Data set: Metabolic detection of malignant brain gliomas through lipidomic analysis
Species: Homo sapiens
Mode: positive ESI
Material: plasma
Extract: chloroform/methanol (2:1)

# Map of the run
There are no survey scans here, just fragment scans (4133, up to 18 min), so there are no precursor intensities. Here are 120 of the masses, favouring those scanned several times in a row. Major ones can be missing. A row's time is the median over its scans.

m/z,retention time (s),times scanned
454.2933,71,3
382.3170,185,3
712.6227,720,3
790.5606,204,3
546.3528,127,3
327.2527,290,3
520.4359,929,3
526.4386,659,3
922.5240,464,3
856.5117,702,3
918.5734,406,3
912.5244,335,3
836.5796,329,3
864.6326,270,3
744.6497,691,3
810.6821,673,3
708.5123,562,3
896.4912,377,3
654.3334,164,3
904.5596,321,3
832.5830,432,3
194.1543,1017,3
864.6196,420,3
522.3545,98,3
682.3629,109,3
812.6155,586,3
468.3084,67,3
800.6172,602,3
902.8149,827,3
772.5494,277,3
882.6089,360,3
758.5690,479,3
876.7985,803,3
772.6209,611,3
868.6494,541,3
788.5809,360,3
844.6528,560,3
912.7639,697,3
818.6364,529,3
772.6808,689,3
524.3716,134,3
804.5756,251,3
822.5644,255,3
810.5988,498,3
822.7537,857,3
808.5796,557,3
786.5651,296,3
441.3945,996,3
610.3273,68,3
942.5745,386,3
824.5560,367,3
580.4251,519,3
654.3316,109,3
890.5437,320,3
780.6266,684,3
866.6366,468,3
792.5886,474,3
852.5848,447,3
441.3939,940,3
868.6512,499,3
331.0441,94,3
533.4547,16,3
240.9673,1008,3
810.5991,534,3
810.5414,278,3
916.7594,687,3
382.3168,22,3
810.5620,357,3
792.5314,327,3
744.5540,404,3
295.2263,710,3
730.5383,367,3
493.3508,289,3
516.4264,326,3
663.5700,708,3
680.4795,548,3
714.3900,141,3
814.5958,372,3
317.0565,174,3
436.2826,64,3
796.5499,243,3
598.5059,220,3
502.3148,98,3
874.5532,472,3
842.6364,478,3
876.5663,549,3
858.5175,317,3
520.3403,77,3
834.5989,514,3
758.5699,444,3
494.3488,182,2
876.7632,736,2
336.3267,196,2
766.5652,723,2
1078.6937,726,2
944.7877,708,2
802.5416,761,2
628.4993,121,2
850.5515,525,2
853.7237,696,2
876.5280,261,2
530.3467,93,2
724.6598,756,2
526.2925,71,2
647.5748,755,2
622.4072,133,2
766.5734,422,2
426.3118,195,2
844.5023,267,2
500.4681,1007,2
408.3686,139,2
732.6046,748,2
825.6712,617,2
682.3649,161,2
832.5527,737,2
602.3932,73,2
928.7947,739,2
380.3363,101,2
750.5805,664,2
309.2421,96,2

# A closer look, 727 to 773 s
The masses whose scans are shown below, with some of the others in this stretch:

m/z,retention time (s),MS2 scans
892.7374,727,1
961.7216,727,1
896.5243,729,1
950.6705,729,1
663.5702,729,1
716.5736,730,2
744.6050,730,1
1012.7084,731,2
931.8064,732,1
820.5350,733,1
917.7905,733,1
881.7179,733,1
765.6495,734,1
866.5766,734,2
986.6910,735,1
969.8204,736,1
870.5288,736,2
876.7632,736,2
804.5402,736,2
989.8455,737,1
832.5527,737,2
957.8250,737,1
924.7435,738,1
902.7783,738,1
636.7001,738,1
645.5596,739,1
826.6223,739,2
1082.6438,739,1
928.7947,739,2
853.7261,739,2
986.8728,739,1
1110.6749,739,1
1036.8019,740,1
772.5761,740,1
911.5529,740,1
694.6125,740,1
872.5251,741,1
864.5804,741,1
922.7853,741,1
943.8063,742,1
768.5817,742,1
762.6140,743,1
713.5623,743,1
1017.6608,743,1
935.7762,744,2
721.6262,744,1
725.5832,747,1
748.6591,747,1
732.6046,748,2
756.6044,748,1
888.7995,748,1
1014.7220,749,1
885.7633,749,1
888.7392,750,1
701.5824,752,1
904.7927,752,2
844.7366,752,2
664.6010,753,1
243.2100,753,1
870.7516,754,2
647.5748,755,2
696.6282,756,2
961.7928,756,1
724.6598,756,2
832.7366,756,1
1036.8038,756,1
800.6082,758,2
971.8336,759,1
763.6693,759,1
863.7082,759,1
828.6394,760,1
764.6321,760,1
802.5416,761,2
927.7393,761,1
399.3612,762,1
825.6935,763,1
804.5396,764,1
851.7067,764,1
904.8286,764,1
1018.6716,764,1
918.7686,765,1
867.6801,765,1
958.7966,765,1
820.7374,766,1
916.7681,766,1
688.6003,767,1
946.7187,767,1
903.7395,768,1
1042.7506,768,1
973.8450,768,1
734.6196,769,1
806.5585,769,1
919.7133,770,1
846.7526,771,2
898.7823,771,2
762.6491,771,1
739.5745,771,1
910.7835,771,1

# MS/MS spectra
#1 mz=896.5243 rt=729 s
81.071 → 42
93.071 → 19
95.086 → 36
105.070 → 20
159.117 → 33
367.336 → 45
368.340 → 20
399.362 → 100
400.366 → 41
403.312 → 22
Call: Fragments with one fitting formula: 159.117 C12H15+, 105.070 C8H9+, 95.086 C7H11+, 93.071 C7H9+, 81.071 C6H9+. No formula scored well. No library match.

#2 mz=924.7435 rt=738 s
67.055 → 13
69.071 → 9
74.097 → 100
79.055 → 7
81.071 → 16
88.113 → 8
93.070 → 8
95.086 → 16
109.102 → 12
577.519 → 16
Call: Ion formula probably C61H98NO5+. This ion alone may not settle the call. (p = 0.65).
Peak assignments: 577.519 = C37H69O4+; 109.102 = C8H13+; 95.086 = C7H11+; 93.070 = C7H9+; 88.113 = C5H14N+; 81.071 = C6H9+; 79.055 = C6H7+; 74.097 = C4H12N+; 69.071 = C5H9+; 67.055 = C5H7+

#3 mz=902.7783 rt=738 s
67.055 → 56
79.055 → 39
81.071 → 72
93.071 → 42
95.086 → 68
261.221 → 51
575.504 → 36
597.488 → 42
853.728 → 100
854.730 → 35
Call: Ion formula probably C56H104NO7+. (p = 0.74).
Peak assignments: 853.728 = C55H97O6+; 575.504 = C37H67O4+; 261.221 = C18H29O+; 95.086 = C7H11+; 93.071 = C7H9+; 81.071 = C6H9+; 79.055 = C6H7+; 67.055 = C5H7+

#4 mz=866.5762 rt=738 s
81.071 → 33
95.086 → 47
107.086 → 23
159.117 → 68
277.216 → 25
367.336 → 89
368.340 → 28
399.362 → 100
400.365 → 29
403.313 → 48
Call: Fragments with one fitting formula: 159.117 C12H15+, 107.086 C8H11+, 95.086 C7H11+, 81.071 C6H9+. No formula scored well. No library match.

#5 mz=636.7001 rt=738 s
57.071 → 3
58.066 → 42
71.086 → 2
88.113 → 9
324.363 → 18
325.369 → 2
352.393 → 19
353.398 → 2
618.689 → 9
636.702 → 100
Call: Ion formula probably C43H90NO+. A better scan would help confirm this. (p = 0.56).
Peak assignments: 636.702 = C43H90NO+ precursor; 352.393 = C24H50N+; 324.363 = C22H46N+; 88.113 = C5H14N+; 71.086 = C5H11+; 58.066 = C3H8N+; 57.071 = C4H9+

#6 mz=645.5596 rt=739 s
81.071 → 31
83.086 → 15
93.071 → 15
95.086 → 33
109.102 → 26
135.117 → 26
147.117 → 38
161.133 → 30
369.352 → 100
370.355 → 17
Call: Likely the lipid CE 18:4 (C45H72O2, [M+H]+). (p = 0.76).
Peak assignments: 369.352 = C27H45+; 161.133 = C12H17+; 147.117 = C11H15+; 135.117 = C10H15+; 109.102 = C8H13+; 95.086 = C7H11+; 93.071 = C7H9+; 83.086 = C6H11+; 81.071 = C6H9+

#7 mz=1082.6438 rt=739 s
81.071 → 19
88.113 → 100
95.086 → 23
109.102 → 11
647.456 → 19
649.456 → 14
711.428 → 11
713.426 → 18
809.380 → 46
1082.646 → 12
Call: Fragments with one fitting formula: 109.102 C8H13+, 95.086 C7H11+, 88.113 C5H14N+, 81.071 C6H9+. No formula scored well. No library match.

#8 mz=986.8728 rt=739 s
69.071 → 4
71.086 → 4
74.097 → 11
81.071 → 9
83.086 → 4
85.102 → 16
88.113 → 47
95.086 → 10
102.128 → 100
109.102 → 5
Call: Fragments with one fitting formula: 102.128 C6H16N+, 95.086 C7H11+, 88.113 C5H14N+, 85.102 C6H13+, 81.071 C6H9+, 74.097 C4H12N+. No formula scored well. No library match.

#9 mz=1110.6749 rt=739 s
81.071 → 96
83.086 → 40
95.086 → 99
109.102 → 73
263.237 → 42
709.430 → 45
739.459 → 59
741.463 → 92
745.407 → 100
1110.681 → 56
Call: Fragments with one fitting formula: 109.102 C8H13+, 95.086 C7H11+, 83.086 C6H11+, 81.071 C6H9+. No formula scored well. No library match.

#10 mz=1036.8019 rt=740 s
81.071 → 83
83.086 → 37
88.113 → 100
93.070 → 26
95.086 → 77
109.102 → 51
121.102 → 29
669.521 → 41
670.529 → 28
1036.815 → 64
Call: Fragments with one fitting formula: 121.102 C9H13+, 109.102 C8H13+, 95.086 C7H11+, 93.070 C7H9+, 88.113 C5H14N+, 83.086 C6H11+, 81.071 C6H9+. No formula scored well. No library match.

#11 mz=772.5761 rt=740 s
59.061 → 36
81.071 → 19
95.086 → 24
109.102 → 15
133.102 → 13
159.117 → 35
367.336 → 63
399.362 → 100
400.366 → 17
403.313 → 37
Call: Fragments with one fitting formula: 159.117 C12H15+, 133.102 C10H13+, 109.102 C8H13+, 95.086 C7H11+, 81.071 C6H9+, 59.061 C2H7N2+. No formula scored well. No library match.

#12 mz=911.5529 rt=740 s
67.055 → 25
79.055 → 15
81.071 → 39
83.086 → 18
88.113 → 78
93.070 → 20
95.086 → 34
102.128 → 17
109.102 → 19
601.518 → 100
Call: Fragments with one fitting formula: 109.102 C8H13+, 102.128 C6H16N+, 95.086 C7H11+, 93.070 C7H9+, 88.113 C5H14N+, 83.086 C6H11+, 81.071 C6H9+, 79.055 C6H7+, 67.055 C5H7+. No formula scored well. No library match.

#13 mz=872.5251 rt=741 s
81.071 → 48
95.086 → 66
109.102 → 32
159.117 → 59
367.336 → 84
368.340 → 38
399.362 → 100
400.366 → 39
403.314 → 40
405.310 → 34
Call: Fragments with one fitting formula: 159.117 C12H15+, 109.102 C8H13+, 95.086 C7H11+, 81.071 C6H9+. No formula scored well. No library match.

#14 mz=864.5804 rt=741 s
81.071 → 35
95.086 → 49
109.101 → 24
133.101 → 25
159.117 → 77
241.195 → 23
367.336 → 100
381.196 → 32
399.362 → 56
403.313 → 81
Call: Fragments with one fitting formula: 159.117 C12H15+, 133.101 C10H13+, 109.101 C8H13+, 95.086 C7H11+, 81.071 C6H9+. No formula scored well. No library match.

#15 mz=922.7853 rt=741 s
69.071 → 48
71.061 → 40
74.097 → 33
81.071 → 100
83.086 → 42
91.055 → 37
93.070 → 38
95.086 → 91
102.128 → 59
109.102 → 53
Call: Ion formula probably C59H104NO6+. (p = 0.78).
Peak assignments: 109.102 = C8H13+; 95.086 = C7H11+; 93.070 = C7H9+; 91.055 = C7H7+; 83.086 = C6H11+; 81.071 = C6H9+; 69.071 = C5H9+

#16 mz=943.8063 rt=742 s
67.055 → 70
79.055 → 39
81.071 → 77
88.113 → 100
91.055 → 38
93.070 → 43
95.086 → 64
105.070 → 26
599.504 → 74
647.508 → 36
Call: Ion formula probably C58H107N2O7+. This ion alone may not settle the call. (p = 0.70).
Peak assignments: 105.070 = C8H9+; 95.086 = C7H11+; 93.070 = C7H9+; 91.055 = C7H7+; 88.113 = C5H14N+; 81.071 = C6H9+; 79.055 = C6H7+; 67.055 = C5H7+

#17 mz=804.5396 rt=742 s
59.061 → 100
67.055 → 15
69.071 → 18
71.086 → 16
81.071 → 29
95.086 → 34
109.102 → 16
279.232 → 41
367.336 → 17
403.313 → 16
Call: Fragments with one fitting formula: 109.102 C8H13+, 95.086 C7H11+, 81.071 C6H9+, 71.086 C5H11+, 69.071 C5H9+, 67.055 C5H7+, 59.061 C2H7N2+. No formula scored well. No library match.

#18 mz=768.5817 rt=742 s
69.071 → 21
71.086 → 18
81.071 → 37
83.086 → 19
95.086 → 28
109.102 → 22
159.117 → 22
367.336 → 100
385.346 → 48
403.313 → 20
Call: Ion formula probably C40H82NO12+. This spectrum alone may not be enough to confirm it. (p = 0.60).
Peak assignments: 385.346 = C27H45O+; 367.336 = C27H43+; 159.117 = C12H15+; 109.102 = C8H13+; 95.086 = C7H11+; 83.086 = C6H11+; 81.071 = C6H9+; 71.086 = C5H11+; 69.071 = C5H9+
Ranked candidates for C40H78O12 [M+NH4]+: CCCCCCCCCCCC(=O)OCCOCCOCCOCCOCCOCCOCCOCCOCCOC(=O)CCCCCCCCC (0.23); something else (0.77)

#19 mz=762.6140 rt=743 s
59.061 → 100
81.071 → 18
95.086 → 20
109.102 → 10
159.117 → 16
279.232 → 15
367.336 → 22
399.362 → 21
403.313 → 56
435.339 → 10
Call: Fragments with one fitting formula: 159.117 C12H15+, 109.102 C8H13+, 95.086 C7H11+, 81.071 C6H9+, 59.061 C2H7N2+. No formula scored well. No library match.

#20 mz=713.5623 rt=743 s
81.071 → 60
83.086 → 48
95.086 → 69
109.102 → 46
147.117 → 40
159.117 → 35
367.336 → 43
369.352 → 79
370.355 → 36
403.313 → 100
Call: Fragments with one fitting formula: 159.117 C12H15+, 147.117 C11H15+, 109.102 C8H13+, 95.086 C7H11+, 83.086 C6H11+, 81.071 C6H9+. No formula scored well. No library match.

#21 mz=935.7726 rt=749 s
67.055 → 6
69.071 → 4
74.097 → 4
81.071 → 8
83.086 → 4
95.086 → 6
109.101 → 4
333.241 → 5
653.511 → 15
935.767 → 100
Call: Ion formula probably C58H104NaO7+. (p = 0.74).
Peak assignments: 935.767 = C58H104NaO7+ precursor; 653.511 = C40H70NaO5+; 333.241 = C19H34NaO3+; 109.101 = C8H13+; 95.086 = C7H11+; 83.086 = C6H11+; 81.071 = C6H9+; 69.071 = C5H9+; 67.055 = C5H7+

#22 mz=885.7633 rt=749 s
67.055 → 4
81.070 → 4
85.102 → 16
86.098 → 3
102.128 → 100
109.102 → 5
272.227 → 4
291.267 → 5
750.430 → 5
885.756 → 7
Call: Ion formula probably C55H101N2O6+. This ion alone may not settle the call. (p = 0.81).
Peak assignments: 291.267 = C15H35N2O3+; 109.102 = C8H13+; 102.128 = C6H16N+; 85.102 = C6H13+; 81.070 = C6H9+; 67.055 = C5H7+

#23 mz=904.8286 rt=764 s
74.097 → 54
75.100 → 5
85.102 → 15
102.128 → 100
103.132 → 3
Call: Ion formula probably C57H110NO6+. (p = 0.86).
Peak assignments: 85.102 = C6H13+

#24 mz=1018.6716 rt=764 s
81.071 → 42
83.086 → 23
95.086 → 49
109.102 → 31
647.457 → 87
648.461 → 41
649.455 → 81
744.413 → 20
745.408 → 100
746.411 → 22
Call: Fragments with one fitting formula: 109.102 C8H13+, 95.086 C7H11+, 83.086 C6H11+, 81.071 C6H9+. No formula scored well. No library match.

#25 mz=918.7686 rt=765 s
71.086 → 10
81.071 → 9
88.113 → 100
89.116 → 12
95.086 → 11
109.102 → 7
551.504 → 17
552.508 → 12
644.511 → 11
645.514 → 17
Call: Fragments with one fitting formula: 109.102 C8H13+, 95.086 C7H11+, 88.113 C5H14N+, 81.071 C6H9+, 71.086 C5H11+. No formula scored well. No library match.

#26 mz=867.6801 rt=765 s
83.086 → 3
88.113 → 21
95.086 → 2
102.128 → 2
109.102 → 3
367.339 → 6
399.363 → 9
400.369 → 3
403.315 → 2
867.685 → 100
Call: Ion formula probably C53H96KO6+. This ion alone may not settle the call.

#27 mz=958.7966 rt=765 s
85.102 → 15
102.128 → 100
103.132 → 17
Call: Fragments with one fitting formula: 102.128 C6H16N+, 85.102 C6H13+. No formula scored well. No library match.

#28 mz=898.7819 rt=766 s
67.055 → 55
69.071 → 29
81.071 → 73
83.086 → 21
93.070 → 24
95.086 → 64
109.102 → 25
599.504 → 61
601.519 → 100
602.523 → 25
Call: Lipid: TG 54:5 (C57H100O6, [M+NH4]+).
Peak assignments: 601.519 = C39H69O4+; 599.504 = C39H67O4+; 109.102 = C8H13+; 95.086 = C7H11+; 93.070 = C7H9+; 83.086 = C6H11+; 81.071 = C6H9+; 69.071 = C5H9+; 67.055 = C5H7+

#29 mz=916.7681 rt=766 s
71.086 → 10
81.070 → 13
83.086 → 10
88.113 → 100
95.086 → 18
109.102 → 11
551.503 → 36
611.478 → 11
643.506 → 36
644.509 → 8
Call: Fragments with one fitting formula: 109.102 C8H13+, 95.086 C7H11+, 88.113 C5H14N+, 83.086 C6H11+, 81.070 C6H9+, 71.086 C5H11+. No formula scored well. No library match.

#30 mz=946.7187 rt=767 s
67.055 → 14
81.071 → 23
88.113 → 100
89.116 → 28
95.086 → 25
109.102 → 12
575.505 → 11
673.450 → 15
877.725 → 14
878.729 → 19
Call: Ion formula probably C52H100NO13+. This spectrum alone may not be enough to confirm it. (p = 0.66).
Peak assignments: 575.505 = C37H67O4+; 109.102 = C8H13+; 95.086 = C7H11+; 88.113 = C5H14N+; 81.071 = C6H9+; 67.055 = C5H7+

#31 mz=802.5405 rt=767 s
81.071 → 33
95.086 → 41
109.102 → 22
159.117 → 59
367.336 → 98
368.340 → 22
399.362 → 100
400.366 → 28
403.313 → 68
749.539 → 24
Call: Fragments with one fitting formula: 159.117 C12H15+, 109.102 C8H13+, 95.086 C7H11+, 81.071 C6H9+. No formula scored well. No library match.

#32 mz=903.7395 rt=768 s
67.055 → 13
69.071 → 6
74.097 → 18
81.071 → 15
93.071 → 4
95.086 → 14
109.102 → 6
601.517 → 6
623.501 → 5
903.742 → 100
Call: Appears at about the same time as scan 28, and the two masses fit one molecule, C57H100O6, as [M+NH4]+ there and [M+Na]+ here. The ion is then C57H100NaO6+.
Peak assignments: 903.742 = C57H100NaO6+ precursor; 623.501 = C39H68NaO4+; 601.517 = C37H70NaO4+; 109.102 = C8H13+; 95.086 = C7H11+; 93.071 = C7H9+; 81.071 = C6H9+; 69.071 = C5H9+; 67.055 = C5H7+

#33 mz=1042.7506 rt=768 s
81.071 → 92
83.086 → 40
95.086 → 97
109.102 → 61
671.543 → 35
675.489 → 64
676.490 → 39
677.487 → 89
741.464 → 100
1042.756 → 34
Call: Fragments with one fitting formula: 109.102 C8H13+, 95.086 C7H11+, 83.086 C6H11+, 81.071 C6H9+. No formula scored well. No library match.

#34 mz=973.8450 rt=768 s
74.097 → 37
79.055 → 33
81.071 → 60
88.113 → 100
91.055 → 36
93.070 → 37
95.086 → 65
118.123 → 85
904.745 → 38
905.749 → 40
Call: Fragments with one fitting formula: 118.123 C6H16NO+, 95.086 C7H11+, 93.070 C7H9+, 91.055 C7H7+, 88.113 C5H14N+, 81.071 C6H9+, 79.055 C6H7+, 74.097 C4H12N+. No formula scored well. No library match.

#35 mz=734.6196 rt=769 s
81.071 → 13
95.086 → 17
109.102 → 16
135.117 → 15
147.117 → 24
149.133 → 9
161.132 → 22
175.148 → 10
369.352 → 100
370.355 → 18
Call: Fragments with one fitting formula: 161.132 C12H17+, 149.133 C11H17+, 147.117 C11H15+, 135.117 C10H15+, 109.102 C8H13+, 95.086 C7H11+, 81.071 C6H9+. No formula scored well. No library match.

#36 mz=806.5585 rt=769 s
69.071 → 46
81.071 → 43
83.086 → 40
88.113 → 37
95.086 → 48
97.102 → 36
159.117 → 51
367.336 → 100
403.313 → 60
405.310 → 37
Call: Fragments with one fitting formula: 159.117 C12H15+, 97.102 C7H13+, 95.086 C7H11+, 88.113 C5H14N+, 83.086 C6H11+, 81.071 C6H9+, 69.071 C5H9+. No formula scored well. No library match.

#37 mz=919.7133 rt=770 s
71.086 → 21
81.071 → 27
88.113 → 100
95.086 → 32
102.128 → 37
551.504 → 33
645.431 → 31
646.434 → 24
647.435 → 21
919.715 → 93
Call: Comes out with scan 28, and the two masses fit one molecule, C57H100O6, as [M+NH4]+ there and [M+K]+ here. Going by this scan only: Ion formula probably C55H101KNaO6+. This ion alone may not settle the call. (p = 0.55).
Peak assignments: 919.715 = C55H101KNaO6+ precursor; 551.504 = C33H68NaO4+; 95.086 = C7H11+; 81.071 = C6H9+; 71.086 = C5H11+

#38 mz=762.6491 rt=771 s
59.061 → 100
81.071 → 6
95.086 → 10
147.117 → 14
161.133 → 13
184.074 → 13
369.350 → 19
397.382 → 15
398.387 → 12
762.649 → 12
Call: Fragments with one fitting formula: 161.133 C12H17+, 147.117 C11H15+, 95.086 C7H11+, 81.071 C6H9+, 59.061 C2H7N2+. No formula scored well. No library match.

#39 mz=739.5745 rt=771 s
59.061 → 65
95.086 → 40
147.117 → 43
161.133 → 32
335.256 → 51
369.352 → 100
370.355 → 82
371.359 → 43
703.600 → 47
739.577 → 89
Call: Losses from the precursor: HCl to 703.600. Fragments with one fitting formula: 161.133 C12H17+, 147.117 C11H15+, 95.086 C7H11+, 59.061 C2H7N2+. No formula scored well. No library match.

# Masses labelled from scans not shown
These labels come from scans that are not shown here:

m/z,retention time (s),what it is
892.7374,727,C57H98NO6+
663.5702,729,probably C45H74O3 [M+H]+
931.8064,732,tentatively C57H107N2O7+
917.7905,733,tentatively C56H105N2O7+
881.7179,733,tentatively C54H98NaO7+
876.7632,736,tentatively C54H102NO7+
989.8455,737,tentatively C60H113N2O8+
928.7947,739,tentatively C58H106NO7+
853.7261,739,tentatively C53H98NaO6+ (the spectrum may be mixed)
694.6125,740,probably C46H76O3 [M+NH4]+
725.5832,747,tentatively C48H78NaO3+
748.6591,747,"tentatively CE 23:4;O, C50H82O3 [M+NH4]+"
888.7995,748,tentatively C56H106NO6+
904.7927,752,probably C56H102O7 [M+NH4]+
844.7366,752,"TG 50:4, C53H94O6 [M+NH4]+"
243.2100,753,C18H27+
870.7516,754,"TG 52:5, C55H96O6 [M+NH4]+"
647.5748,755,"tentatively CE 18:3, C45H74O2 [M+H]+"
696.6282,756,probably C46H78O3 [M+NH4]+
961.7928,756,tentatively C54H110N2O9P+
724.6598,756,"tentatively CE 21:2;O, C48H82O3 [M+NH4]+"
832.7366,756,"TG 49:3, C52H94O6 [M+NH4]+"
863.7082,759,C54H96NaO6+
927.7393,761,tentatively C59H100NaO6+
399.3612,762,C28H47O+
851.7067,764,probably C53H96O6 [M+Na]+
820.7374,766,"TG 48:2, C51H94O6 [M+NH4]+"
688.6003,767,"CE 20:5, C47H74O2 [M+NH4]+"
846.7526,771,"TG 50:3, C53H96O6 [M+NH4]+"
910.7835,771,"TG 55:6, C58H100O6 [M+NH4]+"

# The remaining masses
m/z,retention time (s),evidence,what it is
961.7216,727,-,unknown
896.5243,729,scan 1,unknown
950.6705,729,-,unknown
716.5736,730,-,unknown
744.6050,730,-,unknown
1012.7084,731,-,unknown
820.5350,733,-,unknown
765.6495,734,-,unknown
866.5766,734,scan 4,unknown
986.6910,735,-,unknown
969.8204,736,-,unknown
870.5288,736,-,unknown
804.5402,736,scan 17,unknown
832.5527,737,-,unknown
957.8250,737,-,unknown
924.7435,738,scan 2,tentatively C61H98NO5+
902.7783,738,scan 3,tentatively C56H104NO7+
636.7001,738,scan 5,tentatively C43H90NO+
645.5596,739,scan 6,"likely CE 18:4, C45H72O2 [M+H]+"
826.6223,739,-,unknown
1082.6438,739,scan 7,unknown
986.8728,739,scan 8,unknown
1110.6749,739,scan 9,unknown
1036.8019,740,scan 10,unknown
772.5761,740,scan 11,unknown
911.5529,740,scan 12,unknown
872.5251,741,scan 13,unknown
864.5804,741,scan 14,unknown
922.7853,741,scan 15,tentatively C59H104NO6+
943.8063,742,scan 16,tentatively C58H107N2O7+
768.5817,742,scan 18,tentatively C40H82NO12+
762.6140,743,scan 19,unknown
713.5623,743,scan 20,unknown
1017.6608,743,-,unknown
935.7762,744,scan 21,tentatively C58H104NaO7+
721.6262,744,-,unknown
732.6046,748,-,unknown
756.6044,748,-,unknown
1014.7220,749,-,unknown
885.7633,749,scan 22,tentatively C55H101N2O6+
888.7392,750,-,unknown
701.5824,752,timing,probably [M+Na]+ of the molecule that gives 696.6282 (C46H78O3)
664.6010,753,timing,probably [M+NH4]+ of the molecule that gives 647.5748 (tentatively CE 18:3)
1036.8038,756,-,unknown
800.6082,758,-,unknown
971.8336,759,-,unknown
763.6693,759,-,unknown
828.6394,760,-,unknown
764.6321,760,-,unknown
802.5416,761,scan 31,unknown
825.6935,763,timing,probably [M+Na]+ of the molecule that gives 820.7374 (TG 48:2)
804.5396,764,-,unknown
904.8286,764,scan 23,tentatively C57H110NO6+
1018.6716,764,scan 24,unknown
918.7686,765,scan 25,unknown
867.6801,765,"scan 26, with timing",probably [M+K]+ of the molecule that gives 851.7067 (C53H96O6)
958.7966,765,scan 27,unknown
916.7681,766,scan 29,unknown
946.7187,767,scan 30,tentatively C52H100NO13+
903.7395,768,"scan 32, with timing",probably [M+Na]+ of the molecule that gives 898.7823 (TG 54:5)
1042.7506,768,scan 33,unknown
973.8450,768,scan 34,unknown
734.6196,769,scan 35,unknown
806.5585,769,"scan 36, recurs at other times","unknown (perhaps background, or a peak's tail)"
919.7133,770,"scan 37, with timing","tentatively C55H101KNaO6+, though it may just be [M+K]+ of the molecule that gives 898.7823 (TG 54:5)"
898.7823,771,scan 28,"TG 54:5, C57H100O6 [M+NH4]+"
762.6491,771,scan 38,unknown
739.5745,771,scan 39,unknown

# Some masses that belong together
- At 755 s, 2 masses probably come from one molecule, tentatively CE 18:3 (C45H74O2): 647.5748 [M+H]+ and 664.6010 [M+NH4]+.
- At 756 s, 2 masses probably come from one molecule, C46H78O3: 696.6282 [M+NH4]+ and 701.5824 [M+Na]+.
- At 764 s, 2 masses probably come from one molecule, C53H96O6: 851.7067 [M+Na]+ and 867.6801 [M+K]+.
- At 766 s, 2 masses probably come from one molecule, TG 48:2 (C51H94O6): 820.7374 [M+NH4]+ and 825.6935 [M+Na]+.
- At 771 s, 2 masses probably come from one molecule, TG 54:5 (C57H100O6): 898.7823 [M+NH4]+ and 903.7395 [M+Na]+.